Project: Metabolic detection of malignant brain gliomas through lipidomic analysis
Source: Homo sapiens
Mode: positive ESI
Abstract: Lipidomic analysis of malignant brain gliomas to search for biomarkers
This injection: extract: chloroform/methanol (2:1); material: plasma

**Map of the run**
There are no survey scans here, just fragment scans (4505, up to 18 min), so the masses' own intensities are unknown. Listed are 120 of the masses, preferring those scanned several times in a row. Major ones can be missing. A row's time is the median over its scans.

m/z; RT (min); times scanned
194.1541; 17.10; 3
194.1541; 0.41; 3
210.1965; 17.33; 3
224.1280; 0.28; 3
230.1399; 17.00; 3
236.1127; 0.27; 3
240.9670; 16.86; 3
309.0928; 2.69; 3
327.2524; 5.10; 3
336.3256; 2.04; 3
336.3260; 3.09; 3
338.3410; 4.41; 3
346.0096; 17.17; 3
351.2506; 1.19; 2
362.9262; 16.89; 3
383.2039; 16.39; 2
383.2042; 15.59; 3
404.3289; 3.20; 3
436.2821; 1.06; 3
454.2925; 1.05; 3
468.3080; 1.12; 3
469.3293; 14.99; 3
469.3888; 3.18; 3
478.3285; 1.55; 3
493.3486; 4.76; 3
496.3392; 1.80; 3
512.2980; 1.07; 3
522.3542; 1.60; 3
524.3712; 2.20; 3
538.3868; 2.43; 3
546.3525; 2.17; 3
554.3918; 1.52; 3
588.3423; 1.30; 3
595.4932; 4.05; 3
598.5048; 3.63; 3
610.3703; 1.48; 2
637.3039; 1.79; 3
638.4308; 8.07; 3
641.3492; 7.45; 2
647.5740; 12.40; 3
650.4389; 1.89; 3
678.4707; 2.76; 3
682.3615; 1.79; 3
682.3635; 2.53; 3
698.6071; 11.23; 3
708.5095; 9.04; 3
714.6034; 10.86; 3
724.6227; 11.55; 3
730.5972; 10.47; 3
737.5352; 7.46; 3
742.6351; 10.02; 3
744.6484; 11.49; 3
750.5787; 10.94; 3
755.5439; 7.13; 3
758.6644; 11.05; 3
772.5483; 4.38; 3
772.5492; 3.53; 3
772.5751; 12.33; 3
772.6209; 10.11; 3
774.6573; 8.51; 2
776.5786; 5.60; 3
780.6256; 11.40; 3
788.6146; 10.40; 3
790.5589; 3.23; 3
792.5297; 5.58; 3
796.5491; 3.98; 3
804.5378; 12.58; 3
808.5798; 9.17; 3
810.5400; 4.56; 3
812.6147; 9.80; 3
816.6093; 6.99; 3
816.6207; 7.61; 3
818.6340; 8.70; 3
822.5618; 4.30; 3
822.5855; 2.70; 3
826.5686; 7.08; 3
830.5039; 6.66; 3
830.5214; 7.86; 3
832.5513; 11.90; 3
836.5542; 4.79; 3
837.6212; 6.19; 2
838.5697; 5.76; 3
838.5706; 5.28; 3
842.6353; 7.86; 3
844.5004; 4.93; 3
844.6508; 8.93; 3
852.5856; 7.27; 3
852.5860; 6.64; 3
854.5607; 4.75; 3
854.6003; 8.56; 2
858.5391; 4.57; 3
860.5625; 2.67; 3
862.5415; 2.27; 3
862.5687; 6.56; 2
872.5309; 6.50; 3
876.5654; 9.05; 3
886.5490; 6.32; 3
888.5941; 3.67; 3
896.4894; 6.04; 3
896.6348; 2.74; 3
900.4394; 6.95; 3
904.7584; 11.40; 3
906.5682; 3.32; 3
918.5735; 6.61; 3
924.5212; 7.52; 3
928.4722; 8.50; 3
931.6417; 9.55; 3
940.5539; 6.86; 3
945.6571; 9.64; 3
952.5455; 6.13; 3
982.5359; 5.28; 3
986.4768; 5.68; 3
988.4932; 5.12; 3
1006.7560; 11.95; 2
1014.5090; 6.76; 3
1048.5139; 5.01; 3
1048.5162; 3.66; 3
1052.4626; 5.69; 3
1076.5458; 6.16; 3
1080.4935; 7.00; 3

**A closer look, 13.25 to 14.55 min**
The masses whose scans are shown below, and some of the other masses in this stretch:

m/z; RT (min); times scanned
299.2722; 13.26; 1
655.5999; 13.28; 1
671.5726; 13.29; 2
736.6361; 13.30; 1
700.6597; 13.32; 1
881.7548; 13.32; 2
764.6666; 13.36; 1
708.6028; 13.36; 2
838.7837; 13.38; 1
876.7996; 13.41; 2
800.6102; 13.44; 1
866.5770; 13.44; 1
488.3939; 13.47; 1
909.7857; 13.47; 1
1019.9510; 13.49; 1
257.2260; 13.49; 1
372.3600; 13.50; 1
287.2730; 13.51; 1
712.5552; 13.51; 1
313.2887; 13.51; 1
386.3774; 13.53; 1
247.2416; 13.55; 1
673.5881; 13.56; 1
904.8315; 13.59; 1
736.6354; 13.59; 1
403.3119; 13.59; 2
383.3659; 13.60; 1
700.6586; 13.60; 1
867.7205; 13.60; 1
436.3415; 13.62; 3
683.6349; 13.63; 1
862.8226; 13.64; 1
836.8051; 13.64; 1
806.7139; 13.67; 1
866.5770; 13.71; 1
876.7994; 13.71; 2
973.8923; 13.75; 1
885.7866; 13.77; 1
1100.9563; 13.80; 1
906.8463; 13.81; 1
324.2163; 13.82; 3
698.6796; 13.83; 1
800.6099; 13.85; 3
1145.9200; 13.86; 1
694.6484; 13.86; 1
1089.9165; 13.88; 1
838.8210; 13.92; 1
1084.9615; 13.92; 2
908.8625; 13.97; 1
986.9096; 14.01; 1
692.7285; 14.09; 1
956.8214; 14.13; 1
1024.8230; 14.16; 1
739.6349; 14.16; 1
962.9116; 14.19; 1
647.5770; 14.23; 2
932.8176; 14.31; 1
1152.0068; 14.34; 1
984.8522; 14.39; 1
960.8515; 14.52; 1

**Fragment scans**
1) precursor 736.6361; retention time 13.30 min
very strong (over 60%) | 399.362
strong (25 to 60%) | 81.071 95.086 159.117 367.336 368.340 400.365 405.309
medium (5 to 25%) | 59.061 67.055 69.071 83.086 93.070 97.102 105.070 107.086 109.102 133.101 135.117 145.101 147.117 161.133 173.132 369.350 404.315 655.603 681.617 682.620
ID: Small ions: 173.132 C13H17+, 161.133 C12H17+, 159.117 C12H15+, 147.117 C11H15+, 145.101 C11H13+, 135.117 C10H15+, 133.101 C10H13+, 109.102 C8H13+, 107.086 C8H11+, 105.070 C8H9+, 97.102 C7H13+, 95.086 C7H11+, 93.070 C7H9+, 83.086 C6H11+, 81.071 C6H9+, 69.071 C5H9+, 67.055 C5H7+, 59.061 C2H7N2+. No formula scored well. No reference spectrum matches.

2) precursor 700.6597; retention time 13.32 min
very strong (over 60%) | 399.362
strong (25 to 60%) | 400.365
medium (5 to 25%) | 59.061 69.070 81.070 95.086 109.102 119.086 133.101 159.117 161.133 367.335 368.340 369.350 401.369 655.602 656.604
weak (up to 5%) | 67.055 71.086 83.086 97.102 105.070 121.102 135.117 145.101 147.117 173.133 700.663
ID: Ion C46H86NO3+, likely [M+NH4]+ of C46H82O3; structure open.
Annotated peaks:
  69.070: C5H9+
  81.070: C6H9+
  95.086: C7H11+
  109.102: C8H13+
  119.086: C9H11+
  133.101: C10H13+
  159.117: C12H15+
  161.133: C12H17+
  367.335: C27H43+
  399.362: C28H47O+
  655.602: C44H79O3+
  700.663: C46H86NO3+ precursor

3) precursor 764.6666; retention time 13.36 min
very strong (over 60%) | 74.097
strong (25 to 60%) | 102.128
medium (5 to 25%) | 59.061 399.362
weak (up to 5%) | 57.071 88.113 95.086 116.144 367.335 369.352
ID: Small ions: 102.128 C6H16N+, 74.097 C4H12N+, 59.061 C2H7N2+. No formula scored well. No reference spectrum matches.

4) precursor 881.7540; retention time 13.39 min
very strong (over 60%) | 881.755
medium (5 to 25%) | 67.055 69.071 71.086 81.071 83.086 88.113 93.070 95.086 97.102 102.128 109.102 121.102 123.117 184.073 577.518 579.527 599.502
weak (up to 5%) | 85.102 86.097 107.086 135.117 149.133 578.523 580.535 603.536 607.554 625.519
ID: Small ions: 149.133 C11H17+, 135.117 C10H15+, 123.117 C9H15+, 121.102 C9H13+, 109.102 C8H13+, 107.086 C8H11+, 102.128 C6H16N+, 97.102 C7H13+, 95.086 C7H11+, 93.070 C7H9+, 88.113 C5H14N+, 86.097 C5H12N+, 85.102 C6H13+, 83.086 C6H11+, 81.071 C6H9+, 71.086 C5H11+, 69.071 C5H9+, 67.055 C5H7+. No formula scored well. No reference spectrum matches.

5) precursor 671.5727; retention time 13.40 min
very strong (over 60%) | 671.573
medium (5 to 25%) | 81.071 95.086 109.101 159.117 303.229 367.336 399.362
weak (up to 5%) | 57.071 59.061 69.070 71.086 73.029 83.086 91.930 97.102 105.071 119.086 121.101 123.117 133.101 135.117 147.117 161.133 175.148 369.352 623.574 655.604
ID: Ion C45H76NaO2+, likely [M+Na]+ of C45H76O2; structure open. Likely class: Steroids and steroid derivatives.
Annotated peaks:
  57.071: C4H9+
  69.070: C5H9+
  71.086: C5H11+
  73.029: C3H5O2+
  81.071: C6H9+
  83.086: C6H11+
  95.086: C7H11+
  97.102: C7H13+
  105.071: C8H9+
  109.101: C8H13+
  119.086: C9H11+
  121.101: C9H13+
  123.117: C9H15+
  133.101: C10H13+
  135.117: C10H15+
  147.117: C11H15+
  159.117: C12H15+
  161.133: C12H17+
  175.148: C13H19+
  303.229: C18H32NaO2+
  671.573: C45H76NaO2+ precursor

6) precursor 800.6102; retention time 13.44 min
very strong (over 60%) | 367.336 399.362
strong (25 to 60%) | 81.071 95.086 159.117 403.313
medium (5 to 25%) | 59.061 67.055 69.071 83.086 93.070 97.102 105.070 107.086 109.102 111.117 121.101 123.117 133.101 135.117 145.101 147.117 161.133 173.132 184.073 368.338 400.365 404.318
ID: Small ions: 173.132 C13H17+, 161.133 C12H17+, 159.117 C12H15+, 147.117 C11H15+, 145.101 C11H13+, 135.117 C10H15+, 133.101 C10H13+, 123.117 C9H15+, 121.101 C9H13+, 111.117 C8H15+, 109.102 C8H13+, 107.086 C8H11+, 105.070 C8H9+, 97.102 C7H13+, 95.086 C7H11+, 93.070 C7H9+, 83.086 C6H11+, 81.071 C6H9+, 69.071 C5H9+, 67.055 C5H7+, 59.061 C2H7N2+. No formula scored well. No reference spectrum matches.

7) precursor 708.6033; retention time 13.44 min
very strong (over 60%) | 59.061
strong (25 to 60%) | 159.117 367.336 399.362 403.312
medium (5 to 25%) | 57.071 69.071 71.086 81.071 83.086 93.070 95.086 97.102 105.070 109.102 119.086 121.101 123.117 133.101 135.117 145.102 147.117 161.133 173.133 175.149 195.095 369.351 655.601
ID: Best ion formula, uncertain: C44H83ClNO3+.
Annotated peaks:
  57.071: C4H9+
  69.071: C5H9+
  71.086: C5H11+
  81.071: C6H9+
  83.086: C6H11+
  93.070: C7H9+
  95.086: C7H11+
  97.102: C7H13+
  105.070: C8H9+
  109.102: C8H13+
  119.086: C9H11+
  121.101: C9H13+
  123.117: C9H15+
  133.101: C10H13+
  135.117: C10H15+
  145.102: C11H13+
  147.117: C11H15+
  159.117: C12H15+
  161.133: C12H17+
  173.133: C13H17+
  175.149: C13H19+
  195.095: C12H16Cl+
  367.336: C27H43+
  369.351: C27H45+

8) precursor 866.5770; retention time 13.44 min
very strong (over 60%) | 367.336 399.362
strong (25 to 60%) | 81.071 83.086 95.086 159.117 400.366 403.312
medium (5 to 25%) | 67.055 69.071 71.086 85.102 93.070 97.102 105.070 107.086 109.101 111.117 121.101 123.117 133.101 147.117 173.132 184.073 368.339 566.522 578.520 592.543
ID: Small ions: 173.132 C13H17+, 159.117 C12H15+, 147.117 C11H15+, 133.101 C10H13+, 123.117 C9H15+, 121.101 C9H13+, 111.117 C8H15+, 109.101 C8H13+, 107.086 C8H11+, 105.070 C8H9+, 97.102 C7H13+, 95.086 C7H11+, 93.070 C7H9+, 85.102 C6H13+, 83.086 C6H11+, 81.071 C6H9+, 71.086 C5H11+, 69.071 C5H9+, 67.055 C5H7+. No formula scored well. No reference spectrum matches.

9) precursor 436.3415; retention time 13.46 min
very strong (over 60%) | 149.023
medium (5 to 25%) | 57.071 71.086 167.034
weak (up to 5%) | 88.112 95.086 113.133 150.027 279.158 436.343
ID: Ion C26H46NO4+, likely [M+NH4]+ of C26H42O4; structure open. Likely class: Benzene and substituted derivatives.
Annotated peaks:
  57.071: C4H9+
  71.086: C5H11+
  149.023: C8H5O3+
  167.034: C8H7O4+
  279.158: C16H23O4+
  436.343: C26H46NO4+ precursor
Possible structures for C26H42O4 [M+NH4]+ (probability):
  Dinonyl phthalate, CCCCCCCCCOC(=O)c1ccccc1C(=O)OCCCCCCCCC, p=11%
  Octyl decyl phthalate, CCCCCCCCCCOC(=O)c1ccccc1C(=O)OCCCCCCCC, p=5%
  1-O-heptyl 2-O-undecyl benzene-1,2-dicarboxylate, CCCCCCCCCCCOC(=O)c1ccccc1C(=O)OCCCCCCC, p=4%
  bis(2-ethylheptyl) benzene-1,2-dicarboxylate, CCCCCC(CC)COC(=O)c1ccccc1C(=O)OCC(CC)CCCCC, p=3%
  none of these, p=77%

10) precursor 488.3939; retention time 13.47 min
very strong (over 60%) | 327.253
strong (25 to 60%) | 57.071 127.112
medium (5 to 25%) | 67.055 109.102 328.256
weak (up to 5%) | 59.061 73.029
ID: Best ion formula, uncertain: C27H54NO6+.
Annotated peaks:
  57.071: C4H9+
  67.055: C5H7+
  109.102: C8H13+
  127.112: C8H15O+
  327.253: C19H35O4+

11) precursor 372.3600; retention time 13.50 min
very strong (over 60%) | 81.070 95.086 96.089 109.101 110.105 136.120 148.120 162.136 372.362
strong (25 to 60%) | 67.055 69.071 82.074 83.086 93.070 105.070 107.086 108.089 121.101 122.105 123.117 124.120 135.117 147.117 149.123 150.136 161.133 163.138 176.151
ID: Small ions: 161.133 C12H17+, 147.117 C11H15+, 135.117 C10H15+, 123.117 C9H15+, 121.101 C9H13+, 109.101 C8H13+, 107.086 C8H11+, 105.070 C8H9+, 95.086 C7H11+, 93.070 C7H9+, 83.086 C6H11+, 81.070 C6H9+, 69.071 C5H9+, 67.055 C5H7+. No formula scored well. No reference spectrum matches.

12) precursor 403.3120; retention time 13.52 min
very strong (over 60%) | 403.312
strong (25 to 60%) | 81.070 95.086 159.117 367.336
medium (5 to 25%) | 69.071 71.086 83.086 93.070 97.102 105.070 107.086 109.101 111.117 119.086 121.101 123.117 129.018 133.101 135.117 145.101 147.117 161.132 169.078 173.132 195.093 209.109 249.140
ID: Losses from the precursor: HCl to 367.336. Small ions: 173.132 C13H17+, 161.132 C12H17+, 159.117 C12H15+, 147.117 C11H15+, 145.101 C11H13+, 135.117 C10H15+, 133.101 C10H13+, 123.117 C9H15+, 121.101 C9H13+, 119.086 C9H11+, 111.117 C8H15+, 109.101 C8H13+, 107.086 C8H11+, 105.070 C8H9+, 97.102 C7H13+, 95.086 C7H11+, 93.070 C7H9+, 83.086 C6H11+, 81.070 C6H9+, 71.086 C5H11+, 69.071 C5H9+. Tentative formulas, best first: C27H44Cl+, score 0.10. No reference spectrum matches.

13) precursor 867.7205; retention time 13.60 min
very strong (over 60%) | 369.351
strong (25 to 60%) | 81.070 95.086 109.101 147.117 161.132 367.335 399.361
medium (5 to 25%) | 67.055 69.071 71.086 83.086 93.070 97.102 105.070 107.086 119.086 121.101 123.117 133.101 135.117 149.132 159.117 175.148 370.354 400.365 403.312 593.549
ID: Best ion formula, uncertain: C59H95O4+.
Annotated peaks:
  67.055: C5H7+
  69.071: C5H9+
  71.086: C5H11+
  81.070: C6H9+
  83.086: C6H11+
  93.070: C7H9+
  95.086: C7H11+
  97.102: C7H13+
  105.070: C8H9+
  107.086: C8H11+
  109.101: C8H13+
  119.086: C9H11+
  121.101: C9H13+
  123.117: C9H15+
  133.101: C10H13+
  135.117: C10H15+
  147.117: C11H15+
  149.132: C11H17+
  159.117: C12H15+
  161.132: C12H17+
  175.148: C13H19+
  367.335: C27H43+
  369.351: C27H45+
  399.361: C28H47O+
  593.549: C38H73O4+

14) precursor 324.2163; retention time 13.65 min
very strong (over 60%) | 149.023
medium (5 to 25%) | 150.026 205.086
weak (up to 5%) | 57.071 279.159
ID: [M+NH4]+ of C18H26O4; a weak lead is 2-O-(3-methylbutyl) 1-O-pentyl benzene-1,2-dicarboxylate, CCCCCOC(=O)c1ccccc1C(=O)OCCC(C)C or something close to it. Likely class: Benzene and substituted derivatives.
Annotated peaks:
  149.023: C8H5O3+

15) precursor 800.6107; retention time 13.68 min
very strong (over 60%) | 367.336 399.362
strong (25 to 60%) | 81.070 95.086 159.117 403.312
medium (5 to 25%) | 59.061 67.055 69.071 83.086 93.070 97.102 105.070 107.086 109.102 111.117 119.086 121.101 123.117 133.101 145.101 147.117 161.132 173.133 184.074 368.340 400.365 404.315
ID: Small ions: 173.133 C13H17+, 161.132 C12H17+, 159.117 C12H15+, 147.117 C11H15+, 145.101 C11H13+, 133.101 C10H13+, 123.117 C9H15+, 121.101 C9H13+, 119.086 C9H11+, 111.117 C8H15+, 109.102 C8H13+, 107.086 C8H11+, 105.070 C8H9+, 97.102 C7H13+, 95.086 C7H11+, 93.070 C7H9+, 83.086 C6H11+, 81.070 C6H9+, 69.071 C5H9+, 67.055 C5H7+, 59.061 C2H7N2+. No formula scored well. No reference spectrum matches.

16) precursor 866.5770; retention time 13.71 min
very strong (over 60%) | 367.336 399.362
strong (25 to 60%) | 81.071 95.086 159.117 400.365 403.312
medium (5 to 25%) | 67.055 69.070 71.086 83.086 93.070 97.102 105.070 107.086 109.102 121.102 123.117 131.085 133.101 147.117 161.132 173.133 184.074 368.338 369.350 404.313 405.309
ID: Small ions: 173.133 C13H17+, 161.132 C12H17+, 159.117 C12H15+, 147.117 C11H15+, 133.101 C10H13+, 131.085 C10H11+, 123.117 C9H15+, 121.102 C9H13+, 109.102 C8H13+, 107.086 C8H11+, 105.070 C8H9+, 97.102 C7H13+, 95.086 C7H11+, 93.070 C7H9+, 83.086 C6H11+, 81.071 C6H9+, 71.086 C5H11+, 69.070 C5H9+, 67.055 C5H7+. No formula scored well. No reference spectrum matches.

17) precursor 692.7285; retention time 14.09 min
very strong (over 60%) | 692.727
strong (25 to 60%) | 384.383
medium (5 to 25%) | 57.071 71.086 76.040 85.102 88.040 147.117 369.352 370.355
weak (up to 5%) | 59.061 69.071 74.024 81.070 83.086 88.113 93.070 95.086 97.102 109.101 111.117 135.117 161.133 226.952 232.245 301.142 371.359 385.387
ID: Tentative formulas, best first: C46H94NO2+, score 0.80. Assuming C46H94NO2+: fragments: 384.383 C24H50NO2+, 161.133 C12H17+, 147.117 C11H15+, 135.117 C10H15+, 111.117 C8H15+, 109.101 C8H13+, 97.102 C7H13+, 95.086 C7H11+, 93.070 C7H9+, 85.102 C6H13+, 83.086 C6H11+, 81.070 C6H9+, 71.086 C5H11+, 69.071 C5H9+, 57.071 C4H9+. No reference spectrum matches.

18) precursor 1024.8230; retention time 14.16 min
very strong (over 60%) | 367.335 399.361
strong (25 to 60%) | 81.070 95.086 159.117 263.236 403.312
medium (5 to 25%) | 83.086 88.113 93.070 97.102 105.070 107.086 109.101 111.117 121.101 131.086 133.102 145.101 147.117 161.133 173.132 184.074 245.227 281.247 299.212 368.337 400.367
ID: Small ions: 161.133 C12H17+, 159.117 C12H15+, 147.117 C11H15+, 145.101 C11H13+, 133.102 C10H13+, 131.086 C10H11+, 121.101 C9H13+, 111.117 C8H15+, 109.101 C8H13+, 107.086 C8H11+, 105.070 C8H9+, 97.102 C7H13+, 95.086 C7H11+, 93.070 C7H9+, 88.113 C5H14N+, 83.086 C6H11+, 81.070 C6H9+. No formula scored well. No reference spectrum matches.

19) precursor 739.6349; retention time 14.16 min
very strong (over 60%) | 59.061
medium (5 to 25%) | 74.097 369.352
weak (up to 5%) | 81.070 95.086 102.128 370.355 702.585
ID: Small ions: 74.097 C4H12N+, 59.061 C2H7N2+. Tentative formulas, best first: C47H83N2O4+, score 0.10. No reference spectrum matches.

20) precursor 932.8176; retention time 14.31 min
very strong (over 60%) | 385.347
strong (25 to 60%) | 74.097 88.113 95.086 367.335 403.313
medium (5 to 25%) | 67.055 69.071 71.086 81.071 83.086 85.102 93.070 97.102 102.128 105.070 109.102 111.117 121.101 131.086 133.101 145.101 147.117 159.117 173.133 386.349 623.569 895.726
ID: Small ions: 173.133 C13H17+, 159.117 C12H15+, 147.117 C11H15+, 145.101 C11H13+, 133.101 C10H13+, 131.086 C10H11+, 121.101 C9H13+, 111.117 C8H15+, 109.102 C8H13+, 105.070 C8H9+, 102.128 C6H16N+, 97.102 C7H13+, 95.086 C7H11+, 93.070 C7H9+, 88.113 C5H14N+, 85.102 C6H13+, 83.086 C6H11+, 81.071 C6H9+, 74.097 C4H12N+, 71.086 C5H11+, 69.071 C5H9+, 67.055 C5H7+. No formula scored well. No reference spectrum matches.

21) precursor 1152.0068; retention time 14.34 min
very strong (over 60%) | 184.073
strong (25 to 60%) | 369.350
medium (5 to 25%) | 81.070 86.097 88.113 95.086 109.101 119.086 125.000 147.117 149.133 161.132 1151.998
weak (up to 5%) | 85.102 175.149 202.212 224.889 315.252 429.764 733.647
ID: Small ions: 161.132 C12H17+, 149.133 C11H17+, 147.117 C11H15+, 119.086 C9H11+, 109.101 C8H13+, 95.086 C7H11+, 88.113 C5H14N+, 86.097 C5H12N+, 81.070 C6H9+. No formula scored well. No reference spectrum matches.

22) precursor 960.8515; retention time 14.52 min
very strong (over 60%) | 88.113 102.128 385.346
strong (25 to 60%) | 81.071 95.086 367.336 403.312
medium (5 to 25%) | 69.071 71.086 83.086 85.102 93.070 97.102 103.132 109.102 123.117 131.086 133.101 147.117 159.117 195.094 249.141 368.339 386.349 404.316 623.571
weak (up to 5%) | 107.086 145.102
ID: Small ions: 159.117 C12H15+, 147.117 C11H15+, 133.101 C10H13+, 131.086 C10H11+, 123.117 C9H15+, 109.102 C8H13+, 102.128 C6H16N+, 97.102 C7H13+, 95.086 C7H11+, 93.070 C7H9+, 88.113 C5H14N+, 85.102 C6H13+, 83.086 C6H11+, 81.071 C6H9+, 71.086 C5H11+, 69.071 C5H9+. No formula scored well. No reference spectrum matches.

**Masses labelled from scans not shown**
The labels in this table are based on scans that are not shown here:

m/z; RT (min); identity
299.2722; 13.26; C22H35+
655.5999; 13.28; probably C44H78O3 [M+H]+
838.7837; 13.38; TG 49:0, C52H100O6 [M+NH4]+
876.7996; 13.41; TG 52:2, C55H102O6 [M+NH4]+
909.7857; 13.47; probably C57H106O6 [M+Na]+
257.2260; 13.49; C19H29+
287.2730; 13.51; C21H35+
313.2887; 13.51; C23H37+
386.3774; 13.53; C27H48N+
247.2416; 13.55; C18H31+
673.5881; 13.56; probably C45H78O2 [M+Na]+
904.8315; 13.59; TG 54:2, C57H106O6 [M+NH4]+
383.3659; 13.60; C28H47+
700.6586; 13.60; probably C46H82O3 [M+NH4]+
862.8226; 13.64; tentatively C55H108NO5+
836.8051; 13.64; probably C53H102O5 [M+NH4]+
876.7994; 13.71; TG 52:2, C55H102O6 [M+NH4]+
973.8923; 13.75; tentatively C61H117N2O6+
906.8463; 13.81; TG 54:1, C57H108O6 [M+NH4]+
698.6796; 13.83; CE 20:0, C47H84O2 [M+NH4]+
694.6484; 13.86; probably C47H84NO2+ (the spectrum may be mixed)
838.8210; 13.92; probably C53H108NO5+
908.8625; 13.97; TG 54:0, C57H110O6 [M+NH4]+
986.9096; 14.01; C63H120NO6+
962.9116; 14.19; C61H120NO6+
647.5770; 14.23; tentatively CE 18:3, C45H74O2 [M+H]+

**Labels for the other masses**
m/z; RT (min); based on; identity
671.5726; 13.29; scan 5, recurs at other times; probably C45H76O2 [M+Na]+ (perhaps background, or a peak's tail)
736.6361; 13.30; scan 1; no label
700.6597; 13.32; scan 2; probably C46H82O3 [M+NH4]+
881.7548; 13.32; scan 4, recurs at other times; no label (perhaps background, or a peak's tail)
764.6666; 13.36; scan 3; no label
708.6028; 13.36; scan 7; tentatively C44H83ClNO3+
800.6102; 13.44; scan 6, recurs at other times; no label (perhaps background, or a peak's tail)
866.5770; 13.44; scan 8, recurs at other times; no label (perhaps background, or a peak's tail)
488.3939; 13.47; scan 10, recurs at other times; tentatively C27H54NO6+ (perhaps background, or a peak's tail)
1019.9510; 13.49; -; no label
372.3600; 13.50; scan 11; no label
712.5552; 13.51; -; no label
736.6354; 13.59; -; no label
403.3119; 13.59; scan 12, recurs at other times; no label (perhaps background, or a peak's tail)
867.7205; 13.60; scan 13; tentatively C59H95O4+
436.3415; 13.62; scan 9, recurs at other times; probably C26H42O4 [M+NH4]+ (perhaps background, or a peak's tail)
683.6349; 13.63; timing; probably [M+H]+ of the molecule that gives 700.6586 (C46H82O3)
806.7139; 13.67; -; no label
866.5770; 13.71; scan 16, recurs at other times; no label (perhaps background, or a peak's tail)
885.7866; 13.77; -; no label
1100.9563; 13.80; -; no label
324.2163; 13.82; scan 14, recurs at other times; tentatively 2-O-(3-methylbutyl) 1-O-pentyl benzene-1,2-dicarboxylate or an isomer, C18H26O4 [M+NH4]+, usually a lab contaminant (perhaps background, or a peak's tail)
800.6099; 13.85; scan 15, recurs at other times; no label (perhaps background, or a peak's tail)
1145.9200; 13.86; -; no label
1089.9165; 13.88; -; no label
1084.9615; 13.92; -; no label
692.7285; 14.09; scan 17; no label
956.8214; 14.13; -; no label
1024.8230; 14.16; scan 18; no label
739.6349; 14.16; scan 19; no label
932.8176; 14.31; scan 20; no label
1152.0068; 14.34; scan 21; no label
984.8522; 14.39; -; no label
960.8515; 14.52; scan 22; no label

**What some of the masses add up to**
- At 13.60 min, 2 masses probably come from one molecule, C46H82O3: 700.6586 [M+NH4]+ and 683.6349 [M+H]+.